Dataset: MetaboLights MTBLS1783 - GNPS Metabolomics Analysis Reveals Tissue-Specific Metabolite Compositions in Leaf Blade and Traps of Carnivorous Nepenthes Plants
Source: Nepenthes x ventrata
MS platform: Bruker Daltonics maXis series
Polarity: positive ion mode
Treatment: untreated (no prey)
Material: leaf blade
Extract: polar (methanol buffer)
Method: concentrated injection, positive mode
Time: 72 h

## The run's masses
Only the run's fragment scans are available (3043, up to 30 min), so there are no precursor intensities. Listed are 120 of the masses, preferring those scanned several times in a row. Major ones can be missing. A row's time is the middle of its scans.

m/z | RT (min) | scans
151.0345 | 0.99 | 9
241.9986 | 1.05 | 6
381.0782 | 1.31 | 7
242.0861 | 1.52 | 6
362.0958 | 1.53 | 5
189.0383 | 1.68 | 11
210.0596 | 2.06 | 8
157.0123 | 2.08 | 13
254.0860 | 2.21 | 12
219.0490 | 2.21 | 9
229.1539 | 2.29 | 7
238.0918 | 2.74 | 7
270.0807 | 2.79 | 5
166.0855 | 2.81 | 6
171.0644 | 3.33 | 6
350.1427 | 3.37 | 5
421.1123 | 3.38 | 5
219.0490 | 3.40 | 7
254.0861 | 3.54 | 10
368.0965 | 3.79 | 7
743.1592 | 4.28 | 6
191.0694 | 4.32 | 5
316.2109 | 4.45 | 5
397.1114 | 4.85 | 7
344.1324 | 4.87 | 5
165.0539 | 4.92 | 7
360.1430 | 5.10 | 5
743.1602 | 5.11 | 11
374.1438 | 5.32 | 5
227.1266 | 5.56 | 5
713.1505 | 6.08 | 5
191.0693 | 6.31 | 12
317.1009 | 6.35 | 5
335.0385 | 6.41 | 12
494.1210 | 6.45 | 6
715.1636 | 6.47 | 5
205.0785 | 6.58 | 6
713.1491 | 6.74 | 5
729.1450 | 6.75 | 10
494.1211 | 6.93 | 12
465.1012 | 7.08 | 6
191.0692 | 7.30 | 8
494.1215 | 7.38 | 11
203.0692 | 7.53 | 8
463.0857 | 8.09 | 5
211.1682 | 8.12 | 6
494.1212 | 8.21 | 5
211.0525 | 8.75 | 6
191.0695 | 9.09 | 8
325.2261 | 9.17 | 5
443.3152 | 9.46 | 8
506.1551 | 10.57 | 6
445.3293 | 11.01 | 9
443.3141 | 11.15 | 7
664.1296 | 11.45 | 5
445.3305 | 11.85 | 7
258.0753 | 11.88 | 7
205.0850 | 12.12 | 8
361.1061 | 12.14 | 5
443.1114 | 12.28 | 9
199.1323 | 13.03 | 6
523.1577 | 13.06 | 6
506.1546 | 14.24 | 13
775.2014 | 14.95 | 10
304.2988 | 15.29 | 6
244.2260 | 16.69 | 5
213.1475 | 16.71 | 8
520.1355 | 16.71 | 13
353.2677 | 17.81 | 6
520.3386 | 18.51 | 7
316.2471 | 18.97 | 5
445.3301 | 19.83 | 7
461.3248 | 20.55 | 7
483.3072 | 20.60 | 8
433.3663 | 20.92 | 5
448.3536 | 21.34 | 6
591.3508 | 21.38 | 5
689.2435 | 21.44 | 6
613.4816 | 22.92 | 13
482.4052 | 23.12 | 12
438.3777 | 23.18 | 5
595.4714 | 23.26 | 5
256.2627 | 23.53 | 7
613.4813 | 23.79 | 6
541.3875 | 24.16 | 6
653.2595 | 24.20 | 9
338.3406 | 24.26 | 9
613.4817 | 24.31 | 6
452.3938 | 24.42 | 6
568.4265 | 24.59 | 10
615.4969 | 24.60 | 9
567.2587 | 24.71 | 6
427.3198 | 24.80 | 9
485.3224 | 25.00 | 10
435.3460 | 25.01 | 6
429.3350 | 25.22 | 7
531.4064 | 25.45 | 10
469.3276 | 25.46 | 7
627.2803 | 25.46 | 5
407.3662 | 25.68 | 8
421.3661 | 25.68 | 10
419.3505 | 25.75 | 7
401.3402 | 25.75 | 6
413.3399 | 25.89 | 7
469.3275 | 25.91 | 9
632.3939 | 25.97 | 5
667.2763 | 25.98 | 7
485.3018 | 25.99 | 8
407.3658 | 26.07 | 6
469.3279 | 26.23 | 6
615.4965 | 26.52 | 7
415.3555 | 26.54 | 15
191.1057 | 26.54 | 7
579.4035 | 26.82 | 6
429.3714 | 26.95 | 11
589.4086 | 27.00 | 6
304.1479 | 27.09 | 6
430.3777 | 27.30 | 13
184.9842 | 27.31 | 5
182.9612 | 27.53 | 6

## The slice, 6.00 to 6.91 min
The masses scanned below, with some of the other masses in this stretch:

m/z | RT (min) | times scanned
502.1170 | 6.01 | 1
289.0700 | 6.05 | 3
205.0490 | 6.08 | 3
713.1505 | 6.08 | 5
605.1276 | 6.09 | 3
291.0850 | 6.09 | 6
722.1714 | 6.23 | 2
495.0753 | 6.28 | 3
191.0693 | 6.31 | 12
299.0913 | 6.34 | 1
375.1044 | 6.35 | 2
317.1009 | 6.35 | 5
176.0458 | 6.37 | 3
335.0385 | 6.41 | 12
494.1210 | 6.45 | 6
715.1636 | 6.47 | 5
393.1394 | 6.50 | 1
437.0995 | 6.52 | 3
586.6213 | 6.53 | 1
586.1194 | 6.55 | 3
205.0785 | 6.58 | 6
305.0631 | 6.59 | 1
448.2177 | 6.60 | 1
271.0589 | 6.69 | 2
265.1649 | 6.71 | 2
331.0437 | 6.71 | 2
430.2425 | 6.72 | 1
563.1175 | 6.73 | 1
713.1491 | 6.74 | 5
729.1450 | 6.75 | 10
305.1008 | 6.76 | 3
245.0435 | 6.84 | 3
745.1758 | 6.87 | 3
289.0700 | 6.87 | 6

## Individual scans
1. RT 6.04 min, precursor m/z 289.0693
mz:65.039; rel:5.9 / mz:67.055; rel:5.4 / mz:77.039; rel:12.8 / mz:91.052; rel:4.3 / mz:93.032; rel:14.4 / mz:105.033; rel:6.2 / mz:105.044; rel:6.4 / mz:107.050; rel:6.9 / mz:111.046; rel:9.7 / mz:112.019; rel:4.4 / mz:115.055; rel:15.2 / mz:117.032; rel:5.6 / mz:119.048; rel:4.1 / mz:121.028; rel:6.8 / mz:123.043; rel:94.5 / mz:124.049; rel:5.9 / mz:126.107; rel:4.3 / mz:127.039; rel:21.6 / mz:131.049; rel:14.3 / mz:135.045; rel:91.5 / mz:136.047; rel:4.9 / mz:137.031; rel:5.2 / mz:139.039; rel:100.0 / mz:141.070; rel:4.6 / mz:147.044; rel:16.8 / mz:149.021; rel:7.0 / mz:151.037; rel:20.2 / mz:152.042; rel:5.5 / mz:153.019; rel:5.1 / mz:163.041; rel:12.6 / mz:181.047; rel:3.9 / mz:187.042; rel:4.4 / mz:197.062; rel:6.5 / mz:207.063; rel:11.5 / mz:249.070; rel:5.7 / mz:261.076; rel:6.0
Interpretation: Ion C15H13O6+, likely [M+H]+ of C15H12O6; structure open.
Structure candidates for C15H12O6 [M+H]+, most likely first:
O=C1Cc2c(O)cc(O)cc2OC1c1ccc(O)c(O)c1: 13%
2-(3,4-dihydroxyphenyl)-4H-chromene-4,5,7-triol, Oc1cc(O)c2c(c1)OC(c1ccc(O)c(O)c1)=CC2O: 6%
4-(5,7-dihydroxy-2H-chromen-3-yl)benzene-1,2,3-triol, Oc1cc(O)c2c(c1)OCC(c1ccc(O)c(O)c1O)=C2: 3%
something else: 78%
Annotated peaks:
261.076 C14H13O5+ loss of CO
147.044 C9H7O2+
141.070 C11H9+
139.039 C7H7O3+
131.049 C9H7O+
127.039 C6H7O3+
123.043 C7H7O2+
121.028 C7H5O2+
119.048 C8H7O+
115.055 C9H7+
105.033 C7H5O+
93.032 C6H5O+
77.039 C6H5+
67.055 C5H7+
65.039 C5H5+

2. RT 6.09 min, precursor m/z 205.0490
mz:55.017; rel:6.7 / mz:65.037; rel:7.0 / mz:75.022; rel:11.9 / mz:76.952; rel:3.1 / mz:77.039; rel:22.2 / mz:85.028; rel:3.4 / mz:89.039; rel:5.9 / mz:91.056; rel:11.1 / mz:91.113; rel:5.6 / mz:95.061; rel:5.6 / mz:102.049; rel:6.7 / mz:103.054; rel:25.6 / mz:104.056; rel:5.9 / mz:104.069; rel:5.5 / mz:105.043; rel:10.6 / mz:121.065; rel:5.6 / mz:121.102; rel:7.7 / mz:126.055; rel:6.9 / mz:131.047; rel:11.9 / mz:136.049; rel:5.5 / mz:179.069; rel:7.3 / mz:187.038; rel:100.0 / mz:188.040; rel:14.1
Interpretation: Ion C11H9O4+, likely [M+H]+ of C11H8O4; structure open.
Annotated peaks:
187.038 C11H7O3+ loss of H2O
121.065 C8H9O+ loss of C3O3
103.054 C8H7+
89.039 C7H5+
77.039 C6H5+
55.017 C3H3O+

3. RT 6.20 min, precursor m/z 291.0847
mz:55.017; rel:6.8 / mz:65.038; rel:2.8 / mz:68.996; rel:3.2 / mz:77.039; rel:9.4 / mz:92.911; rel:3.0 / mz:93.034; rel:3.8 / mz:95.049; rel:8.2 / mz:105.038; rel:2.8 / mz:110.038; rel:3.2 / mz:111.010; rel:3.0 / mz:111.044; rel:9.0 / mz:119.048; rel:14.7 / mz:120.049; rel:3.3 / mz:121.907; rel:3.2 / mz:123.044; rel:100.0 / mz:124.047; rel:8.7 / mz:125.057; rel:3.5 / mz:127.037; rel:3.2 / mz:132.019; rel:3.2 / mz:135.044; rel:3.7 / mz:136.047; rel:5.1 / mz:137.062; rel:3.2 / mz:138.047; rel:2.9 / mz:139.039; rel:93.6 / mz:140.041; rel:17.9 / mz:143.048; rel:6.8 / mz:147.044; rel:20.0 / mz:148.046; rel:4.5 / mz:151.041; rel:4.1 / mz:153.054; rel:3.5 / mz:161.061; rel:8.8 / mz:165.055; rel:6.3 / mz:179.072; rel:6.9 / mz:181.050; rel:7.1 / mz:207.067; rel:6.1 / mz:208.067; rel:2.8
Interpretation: C15H14O6, [M+H]+: epicatechin or an isomer (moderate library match). Oc1cc(O)c2c(c1)OC(c1ccc(O)c(O)c1)C(O)C2 Alternative with the same formula: 3`,4,4`,5,7-Pentahydroxyflavan (Oc1cc(O)c2c(c1)OC(c1ccc(O)c(O)c1)CC2O).
Annotated peaks:
153.054 C8H9O3+
147.044 C9H7O2+
143.048 C10H7O+
139.039 C7H7O3+
135.044 C8H7O2+
123.044 C7H7O2+
119.048 C8H7O+
111.044 C6H7O2+
95.049 C6H7O+
93.034 C6H5O+
65.038 C5H5+
55.017 C3H3O+

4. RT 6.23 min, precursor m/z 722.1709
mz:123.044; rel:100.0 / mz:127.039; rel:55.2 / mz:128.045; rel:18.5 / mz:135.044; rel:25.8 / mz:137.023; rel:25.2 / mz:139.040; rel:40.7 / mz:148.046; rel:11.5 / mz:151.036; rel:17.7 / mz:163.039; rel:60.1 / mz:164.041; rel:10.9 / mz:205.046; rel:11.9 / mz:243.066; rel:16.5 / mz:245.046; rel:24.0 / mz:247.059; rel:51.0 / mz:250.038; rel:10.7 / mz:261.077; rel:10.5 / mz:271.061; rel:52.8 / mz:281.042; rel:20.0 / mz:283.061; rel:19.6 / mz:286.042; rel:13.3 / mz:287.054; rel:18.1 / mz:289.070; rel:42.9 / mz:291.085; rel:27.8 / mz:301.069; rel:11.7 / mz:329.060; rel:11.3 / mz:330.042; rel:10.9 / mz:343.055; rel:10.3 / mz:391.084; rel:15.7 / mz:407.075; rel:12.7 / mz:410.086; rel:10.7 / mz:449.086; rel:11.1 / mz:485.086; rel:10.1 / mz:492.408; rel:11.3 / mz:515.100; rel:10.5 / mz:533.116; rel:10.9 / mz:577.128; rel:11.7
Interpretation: Small ions: 127.039 C6H7O3+, 123.044 C7H7O2+.

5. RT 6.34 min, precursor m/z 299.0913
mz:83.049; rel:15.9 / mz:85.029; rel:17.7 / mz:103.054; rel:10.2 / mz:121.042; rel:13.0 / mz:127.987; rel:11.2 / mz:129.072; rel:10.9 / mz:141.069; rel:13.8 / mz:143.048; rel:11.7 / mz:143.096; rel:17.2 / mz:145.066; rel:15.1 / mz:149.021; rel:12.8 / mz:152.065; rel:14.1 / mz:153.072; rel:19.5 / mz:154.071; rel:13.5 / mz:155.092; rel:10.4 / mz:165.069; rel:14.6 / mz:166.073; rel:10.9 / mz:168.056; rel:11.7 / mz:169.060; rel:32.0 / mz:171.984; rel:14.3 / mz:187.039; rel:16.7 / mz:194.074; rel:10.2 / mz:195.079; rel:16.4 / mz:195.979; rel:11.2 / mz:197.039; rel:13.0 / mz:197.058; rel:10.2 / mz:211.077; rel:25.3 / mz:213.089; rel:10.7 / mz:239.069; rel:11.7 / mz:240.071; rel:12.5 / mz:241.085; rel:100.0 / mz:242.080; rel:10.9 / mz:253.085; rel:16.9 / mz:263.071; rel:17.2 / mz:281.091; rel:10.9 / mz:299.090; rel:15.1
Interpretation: Composition C17H15O5+; not identified further. A better scan would help confirm this.

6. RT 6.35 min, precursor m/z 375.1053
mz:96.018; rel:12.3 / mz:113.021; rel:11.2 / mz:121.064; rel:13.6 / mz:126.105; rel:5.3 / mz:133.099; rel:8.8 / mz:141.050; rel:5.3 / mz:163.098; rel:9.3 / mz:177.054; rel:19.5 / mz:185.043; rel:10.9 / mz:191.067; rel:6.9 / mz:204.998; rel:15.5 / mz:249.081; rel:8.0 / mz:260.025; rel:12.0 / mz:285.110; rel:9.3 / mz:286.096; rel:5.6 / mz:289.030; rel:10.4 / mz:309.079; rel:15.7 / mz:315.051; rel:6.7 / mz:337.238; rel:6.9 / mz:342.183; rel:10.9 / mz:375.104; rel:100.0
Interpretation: Best ion formula, uncertain: C18H16N4NaO4+. A better scan would help confirm this.

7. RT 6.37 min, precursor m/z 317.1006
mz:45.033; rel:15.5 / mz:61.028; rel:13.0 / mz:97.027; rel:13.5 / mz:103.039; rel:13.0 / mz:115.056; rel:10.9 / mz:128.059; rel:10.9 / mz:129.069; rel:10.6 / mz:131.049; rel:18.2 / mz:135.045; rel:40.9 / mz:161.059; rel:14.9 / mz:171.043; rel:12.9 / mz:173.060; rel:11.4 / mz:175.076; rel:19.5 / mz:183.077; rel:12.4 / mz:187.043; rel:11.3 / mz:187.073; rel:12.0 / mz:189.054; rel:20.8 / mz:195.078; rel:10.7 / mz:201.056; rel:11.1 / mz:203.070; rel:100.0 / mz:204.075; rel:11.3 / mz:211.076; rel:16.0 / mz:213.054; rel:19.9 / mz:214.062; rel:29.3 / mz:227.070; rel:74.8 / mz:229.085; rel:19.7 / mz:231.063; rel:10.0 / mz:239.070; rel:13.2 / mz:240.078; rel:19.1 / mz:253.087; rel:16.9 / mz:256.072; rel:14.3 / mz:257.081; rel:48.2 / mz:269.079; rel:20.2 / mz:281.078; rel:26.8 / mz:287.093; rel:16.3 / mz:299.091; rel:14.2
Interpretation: Ion C17H17O6+, likely [M+H]+ of C17H16O6; structure open.
Annotated peaks:
299.091 C17H15O5+ loss of H2O
281.078 C17H13O4+ loss of 2 H2O
269.079 C16H13O4+ loss of CH4O2
257.081 C15H13O4+ loss of C2H4O2
256.072 C15H12O4+•
240.078 C15H12O3+•
239.070 C15H11O3+ loss of C2H6O3
231.063 C13H11O4+ loss of C4H6O2
229.085 C14H13O3+ loss of C3H4O3
227.070 C14H11O3+ loss of C3H6O3
214.062 C13H10O3+•
213.054 C13H9O3+
203.070 C12H11O3+
189.054 C11H9O3+
173.060 C11H9O2+
171.043 C11H7O2+
161.059 C10H9O2+
131.049 C9H7O+
129.069 C10H9+
103.039 C4H7O3+
97.027 C5H5O2+
61.028 C2H5O2+
45.033 C2H5O+

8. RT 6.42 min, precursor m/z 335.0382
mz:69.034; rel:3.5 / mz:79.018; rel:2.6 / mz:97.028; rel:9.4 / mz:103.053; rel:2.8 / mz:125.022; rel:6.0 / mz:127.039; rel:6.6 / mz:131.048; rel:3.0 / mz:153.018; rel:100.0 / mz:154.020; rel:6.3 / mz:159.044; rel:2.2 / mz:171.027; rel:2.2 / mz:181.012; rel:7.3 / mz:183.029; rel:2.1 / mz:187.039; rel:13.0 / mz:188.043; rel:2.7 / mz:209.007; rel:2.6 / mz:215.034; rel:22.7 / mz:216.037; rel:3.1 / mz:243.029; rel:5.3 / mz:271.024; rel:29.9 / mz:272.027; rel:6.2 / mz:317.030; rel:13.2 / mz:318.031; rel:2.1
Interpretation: Ion C15H11O9+, likely [M+H]+ of C15H10O9; structure open.
Annotated peaks:
187.039 C11H7O3+
181.012 C8H5O5+
153.018 C7H5O4+
125.022 C6H5O3+
97.028 C5H5O2+

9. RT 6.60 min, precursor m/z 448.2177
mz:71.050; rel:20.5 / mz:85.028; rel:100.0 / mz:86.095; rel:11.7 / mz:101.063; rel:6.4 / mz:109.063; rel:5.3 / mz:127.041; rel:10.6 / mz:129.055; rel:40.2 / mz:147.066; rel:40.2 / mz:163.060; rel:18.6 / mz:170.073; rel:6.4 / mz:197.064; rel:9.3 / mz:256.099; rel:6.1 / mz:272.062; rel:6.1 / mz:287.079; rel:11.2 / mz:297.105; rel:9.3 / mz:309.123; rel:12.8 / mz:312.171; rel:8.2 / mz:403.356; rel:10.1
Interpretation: Small ions: 147.066 C7H7N4+, 129.055 C6H9O3+, 85.028 C4H5O2+, 71.050 C4H7O+. Tentative formulas, best first: C21H30N5O6+ 0.09.

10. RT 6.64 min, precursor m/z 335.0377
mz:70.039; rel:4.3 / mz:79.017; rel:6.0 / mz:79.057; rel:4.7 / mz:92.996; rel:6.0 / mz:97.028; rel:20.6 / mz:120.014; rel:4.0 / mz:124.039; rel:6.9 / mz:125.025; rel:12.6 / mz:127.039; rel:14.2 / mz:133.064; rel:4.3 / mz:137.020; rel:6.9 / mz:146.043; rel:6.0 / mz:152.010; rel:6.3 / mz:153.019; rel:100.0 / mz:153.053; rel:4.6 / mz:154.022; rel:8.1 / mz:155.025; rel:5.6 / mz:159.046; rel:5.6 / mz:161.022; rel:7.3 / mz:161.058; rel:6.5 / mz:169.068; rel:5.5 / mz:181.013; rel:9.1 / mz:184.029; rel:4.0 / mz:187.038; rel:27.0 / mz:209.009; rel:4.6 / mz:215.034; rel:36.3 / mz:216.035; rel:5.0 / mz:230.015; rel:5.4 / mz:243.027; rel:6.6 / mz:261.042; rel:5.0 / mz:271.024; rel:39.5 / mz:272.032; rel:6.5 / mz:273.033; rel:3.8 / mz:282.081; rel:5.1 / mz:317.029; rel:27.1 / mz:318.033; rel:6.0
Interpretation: Ion C15H11O9+, likely [M+H]+ of C15H10O9; structure open.
Annotated peaks:
317.029 C15H9O8+ loss of H2O
215.034 C12H7O4+
187.038 C11H7O3+
181.013 C8H5O5+
161.022 C9H5O3+
153.019 C7H5O4+
97.028 C5H5O2+

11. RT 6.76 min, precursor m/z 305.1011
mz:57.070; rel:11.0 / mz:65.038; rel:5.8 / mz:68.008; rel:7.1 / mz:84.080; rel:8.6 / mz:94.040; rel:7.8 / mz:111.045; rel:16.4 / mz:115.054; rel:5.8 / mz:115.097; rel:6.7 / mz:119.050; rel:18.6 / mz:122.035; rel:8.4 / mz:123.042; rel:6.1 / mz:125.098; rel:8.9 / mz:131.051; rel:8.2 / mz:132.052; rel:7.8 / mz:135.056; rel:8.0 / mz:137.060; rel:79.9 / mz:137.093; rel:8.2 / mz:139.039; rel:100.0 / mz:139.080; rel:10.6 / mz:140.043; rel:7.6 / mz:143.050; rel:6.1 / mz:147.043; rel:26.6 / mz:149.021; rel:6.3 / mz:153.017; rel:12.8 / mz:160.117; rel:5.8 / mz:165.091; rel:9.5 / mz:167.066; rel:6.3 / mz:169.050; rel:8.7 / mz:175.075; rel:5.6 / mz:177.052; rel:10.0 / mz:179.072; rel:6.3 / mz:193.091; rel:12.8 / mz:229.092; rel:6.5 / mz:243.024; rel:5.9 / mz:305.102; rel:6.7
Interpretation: Ion C16H17O6+, likely [M+H]+ of C16H16O6; structure open.
Structure candidates for C16H16O6 [M+H]+, most likely first:
Symplocosidin, COc1cc(C2Oc3cc(O)cc(O)c3CC2O)ccc1O: 25%
Meciadanol, COC1Cc2c(O)cc(O)cc2OC1c1ccc(O)c(O)c1: 17%
3-Methyl-epicatechin, CC1(O)Cc2c(O)cc(O)cc2OC1c1ccc(O)c(O)c1: 10%
4'-O-Methylcatechin, COc1ccc(C2Oc3cc(O)cc(O)c3CC2O)cc1O: 9%
Cc1c(O)cc(C2Oc3cc(O)cc(O)c3CC2O)cc1O: 8%
something else: 31%
Annotated peaks:
305.102 C16H17O6+ precursor
175.075 C11H11O2+
169.050 C8H9O4+
153.017 C7H5O4+
147.043 C9H7O2+
143.050 C10H7O+
139.039 C7H7O3+
115.054 C9H7+
65.038 C5H5+
57.070 C4H9+

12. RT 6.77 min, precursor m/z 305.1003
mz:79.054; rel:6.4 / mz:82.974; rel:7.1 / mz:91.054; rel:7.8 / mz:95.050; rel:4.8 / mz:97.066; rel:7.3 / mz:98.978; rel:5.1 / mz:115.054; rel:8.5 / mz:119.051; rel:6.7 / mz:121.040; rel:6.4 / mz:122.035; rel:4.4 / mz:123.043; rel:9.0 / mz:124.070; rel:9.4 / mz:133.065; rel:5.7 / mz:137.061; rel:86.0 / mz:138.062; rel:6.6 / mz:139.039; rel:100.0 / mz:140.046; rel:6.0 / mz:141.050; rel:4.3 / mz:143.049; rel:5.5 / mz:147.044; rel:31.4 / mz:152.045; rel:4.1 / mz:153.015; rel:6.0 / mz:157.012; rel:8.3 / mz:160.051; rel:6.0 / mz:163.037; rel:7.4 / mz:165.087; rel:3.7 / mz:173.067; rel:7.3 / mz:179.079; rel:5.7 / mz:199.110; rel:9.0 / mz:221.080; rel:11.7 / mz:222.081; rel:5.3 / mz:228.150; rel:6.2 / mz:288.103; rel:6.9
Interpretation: Ion C16H17O6+, likely [M+H]+ of C16H16O6; structure open. Likely class: Flavonoids.
Structure candidates for C16H16O6 [M+H]+, most likely first:
Symplocosidin, COc1cc(C2Oc3cc(O)cc(O)c3CC2O)ccc1O: 25%
Meciadanol, COC1Cc2c(O)cc(O)cc2OC1c1ccc(O)c(O)c1: 16%
CC1(c2ccc(O)c(O)c2)Oc2cc(O)cc(O)c2CC1O: 9%
4'-O-Methylcatechin, COc1ccc(C2Oc3cc(O)cc(O)c3CC2O)cc1O: 9%
COc1cc(O)cc(C2Oc3cc(O)cc(O)c3CC2O)c1: 7%
something else: 34%
Annotated peaks:
221.080 C12H13O4+ loss of C4H4O2
199.110 C14H15O+
157.012 C6H5O5+
147.044 C9H7O2+
143.049 C10H7O+
139.039 C7H7O3+
133.065 C9H9O+
123.043 C7H7O2+
115.054 C9H7+
91.054 C7H7+
79.054 C6H7+

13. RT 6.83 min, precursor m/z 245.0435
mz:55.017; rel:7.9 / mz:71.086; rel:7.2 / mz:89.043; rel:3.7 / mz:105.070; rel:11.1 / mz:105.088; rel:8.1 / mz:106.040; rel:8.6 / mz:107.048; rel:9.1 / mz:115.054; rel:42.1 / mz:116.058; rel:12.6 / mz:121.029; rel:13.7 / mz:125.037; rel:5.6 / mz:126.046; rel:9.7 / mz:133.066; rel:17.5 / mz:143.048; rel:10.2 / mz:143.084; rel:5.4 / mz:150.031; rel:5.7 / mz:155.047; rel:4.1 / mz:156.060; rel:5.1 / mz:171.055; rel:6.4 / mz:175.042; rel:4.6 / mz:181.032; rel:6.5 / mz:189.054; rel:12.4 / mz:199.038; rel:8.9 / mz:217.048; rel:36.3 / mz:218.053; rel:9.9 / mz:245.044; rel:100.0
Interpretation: Composition C13H9O5+; not identified further. May be an in-source fragment.
Annotated peaks:
245.044 C13H9O5+ precursor
217.048 C12H9O4+ loss of CO
199.038 C12H7O3+ loss of CH2O2
189.054 C11H9O3+ loss of C2O2
150.031 C8H6O3+•
143.048 C10H7O+
126.046 C10H6+•
121.029 C7H5O2+
115.054 C9H7+
106.040 C7H6O+•
55.017 C3H3O+

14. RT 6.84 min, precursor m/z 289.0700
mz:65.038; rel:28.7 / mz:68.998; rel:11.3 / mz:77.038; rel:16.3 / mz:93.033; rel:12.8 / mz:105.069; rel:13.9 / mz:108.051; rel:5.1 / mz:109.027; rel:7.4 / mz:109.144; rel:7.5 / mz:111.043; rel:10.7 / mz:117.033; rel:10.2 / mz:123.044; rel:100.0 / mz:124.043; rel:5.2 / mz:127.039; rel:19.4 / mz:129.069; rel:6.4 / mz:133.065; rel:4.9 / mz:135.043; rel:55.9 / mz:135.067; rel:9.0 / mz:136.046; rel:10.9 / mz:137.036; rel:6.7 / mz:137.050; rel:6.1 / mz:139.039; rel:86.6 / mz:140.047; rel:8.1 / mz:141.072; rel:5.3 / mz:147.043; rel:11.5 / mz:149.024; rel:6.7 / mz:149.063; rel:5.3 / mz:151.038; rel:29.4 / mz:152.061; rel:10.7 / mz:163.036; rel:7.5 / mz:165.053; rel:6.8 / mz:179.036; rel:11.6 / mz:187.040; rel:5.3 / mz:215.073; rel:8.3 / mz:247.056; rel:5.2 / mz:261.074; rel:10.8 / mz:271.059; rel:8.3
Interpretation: Composition C15H13O6+; not identified further. May be an in-source fragment.
Annotated peaks:
271.059 C15H11O5+ loss of H2O
261.074 C14H13O5+ loss of CO
165.053 C9H9O3+
152.061 C12H8+•
151.038 C8H7O3+
149.024 C8H5O3+
147.043 C9H7O2+
139.039 C7H7O3+
135.043 C8H7O2+
129.069 C10H9+
127.039 C6H7O3+
123.044 C7H7O2+
117.033 C8H5O+
111.043 C6H7O2+
105.069 C8H9+
93.033 C6H5O+
77.038 C6H5+
68.998 C3HO2+
65.038 C5H5+

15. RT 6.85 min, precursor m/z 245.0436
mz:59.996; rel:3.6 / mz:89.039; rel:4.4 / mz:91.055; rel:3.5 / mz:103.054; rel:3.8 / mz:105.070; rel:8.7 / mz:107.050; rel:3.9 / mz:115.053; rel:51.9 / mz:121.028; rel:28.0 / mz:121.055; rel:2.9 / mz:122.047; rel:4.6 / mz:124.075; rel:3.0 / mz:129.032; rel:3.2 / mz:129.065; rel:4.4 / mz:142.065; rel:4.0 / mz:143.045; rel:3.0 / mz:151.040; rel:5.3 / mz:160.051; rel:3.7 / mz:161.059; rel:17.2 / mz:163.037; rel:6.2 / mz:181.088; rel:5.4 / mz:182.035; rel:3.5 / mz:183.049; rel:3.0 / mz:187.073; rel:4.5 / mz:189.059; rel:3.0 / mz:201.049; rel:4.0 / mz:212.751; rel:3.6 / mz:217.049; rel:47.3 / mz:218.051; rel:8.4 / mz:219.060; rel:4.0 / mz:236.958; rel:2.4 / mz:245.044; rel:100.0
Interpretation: Composition C13H9O5+; not identified further. May be an in-source fragment.
Annotated peaks:
245.044 C13H9O5+ precursor
217.049 C12H9O4+ loss of CO
161.059 C10H9O2+ loss of C3O3
129.032 C9H5O+
121.028 C7H5O2+
115.053 C9H7+

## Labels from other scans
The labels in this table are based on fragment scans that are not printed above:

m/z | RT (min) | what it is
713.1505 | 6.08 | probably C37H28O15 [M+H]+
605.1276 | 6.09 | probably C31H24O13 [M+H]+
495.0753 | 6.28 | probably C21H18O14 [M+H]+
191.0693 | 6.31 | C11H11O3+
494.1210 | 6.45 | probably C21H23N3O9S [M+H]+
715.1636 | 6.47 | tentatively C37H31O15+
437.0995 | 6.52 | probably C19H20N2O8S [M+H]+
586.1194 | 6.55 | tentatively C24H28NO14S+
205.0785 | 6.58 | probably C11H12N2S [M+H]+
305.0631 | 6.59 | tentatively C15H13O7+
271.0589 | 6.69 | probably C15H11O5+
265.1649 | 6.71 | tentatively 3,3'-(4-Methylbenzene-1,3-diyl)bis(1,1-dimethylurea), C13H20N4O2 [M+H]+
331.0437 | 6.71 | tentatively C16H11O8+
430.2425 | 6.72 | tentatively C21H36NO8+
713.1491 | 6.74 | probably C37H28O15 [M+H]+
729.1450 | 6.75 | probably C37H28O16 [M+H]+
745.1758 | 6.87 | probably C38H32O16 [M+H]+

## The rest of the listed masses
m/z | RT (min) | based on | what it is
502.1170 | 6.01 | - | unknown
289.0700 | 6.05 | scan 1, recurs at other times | probably C15H12O6 [M+H]+ (perhaps background, or a peak's tail)
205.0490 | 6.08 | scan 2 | probably C11H8O4 [M+H]+
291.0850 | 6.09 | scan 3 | tentatively epicatechin or an isomer, C15H14O6 [M+H]+
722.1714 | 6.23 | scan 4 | unknown
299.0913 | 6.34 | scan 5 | probably C17H15O5+
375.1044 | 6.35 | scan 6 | tentatively C18H16N4NaO4+
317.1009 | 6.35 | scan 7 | probably C17H16O6 [M+H]+
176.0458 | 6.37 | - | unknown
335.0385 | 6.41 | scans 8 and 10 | probably C15H10O9 [M+H]+
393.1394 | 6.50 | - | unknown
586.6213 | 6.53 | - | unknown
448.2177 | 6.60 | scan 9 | unknown
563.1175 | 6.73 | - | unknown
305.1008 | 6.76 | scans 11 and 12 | probably C16H16O6 [M+H]+
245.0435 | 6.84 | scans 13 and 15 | C13H9O5+
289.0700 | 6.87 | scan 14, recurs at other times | C15H13O6+ (perhaps background, or a peak's tail)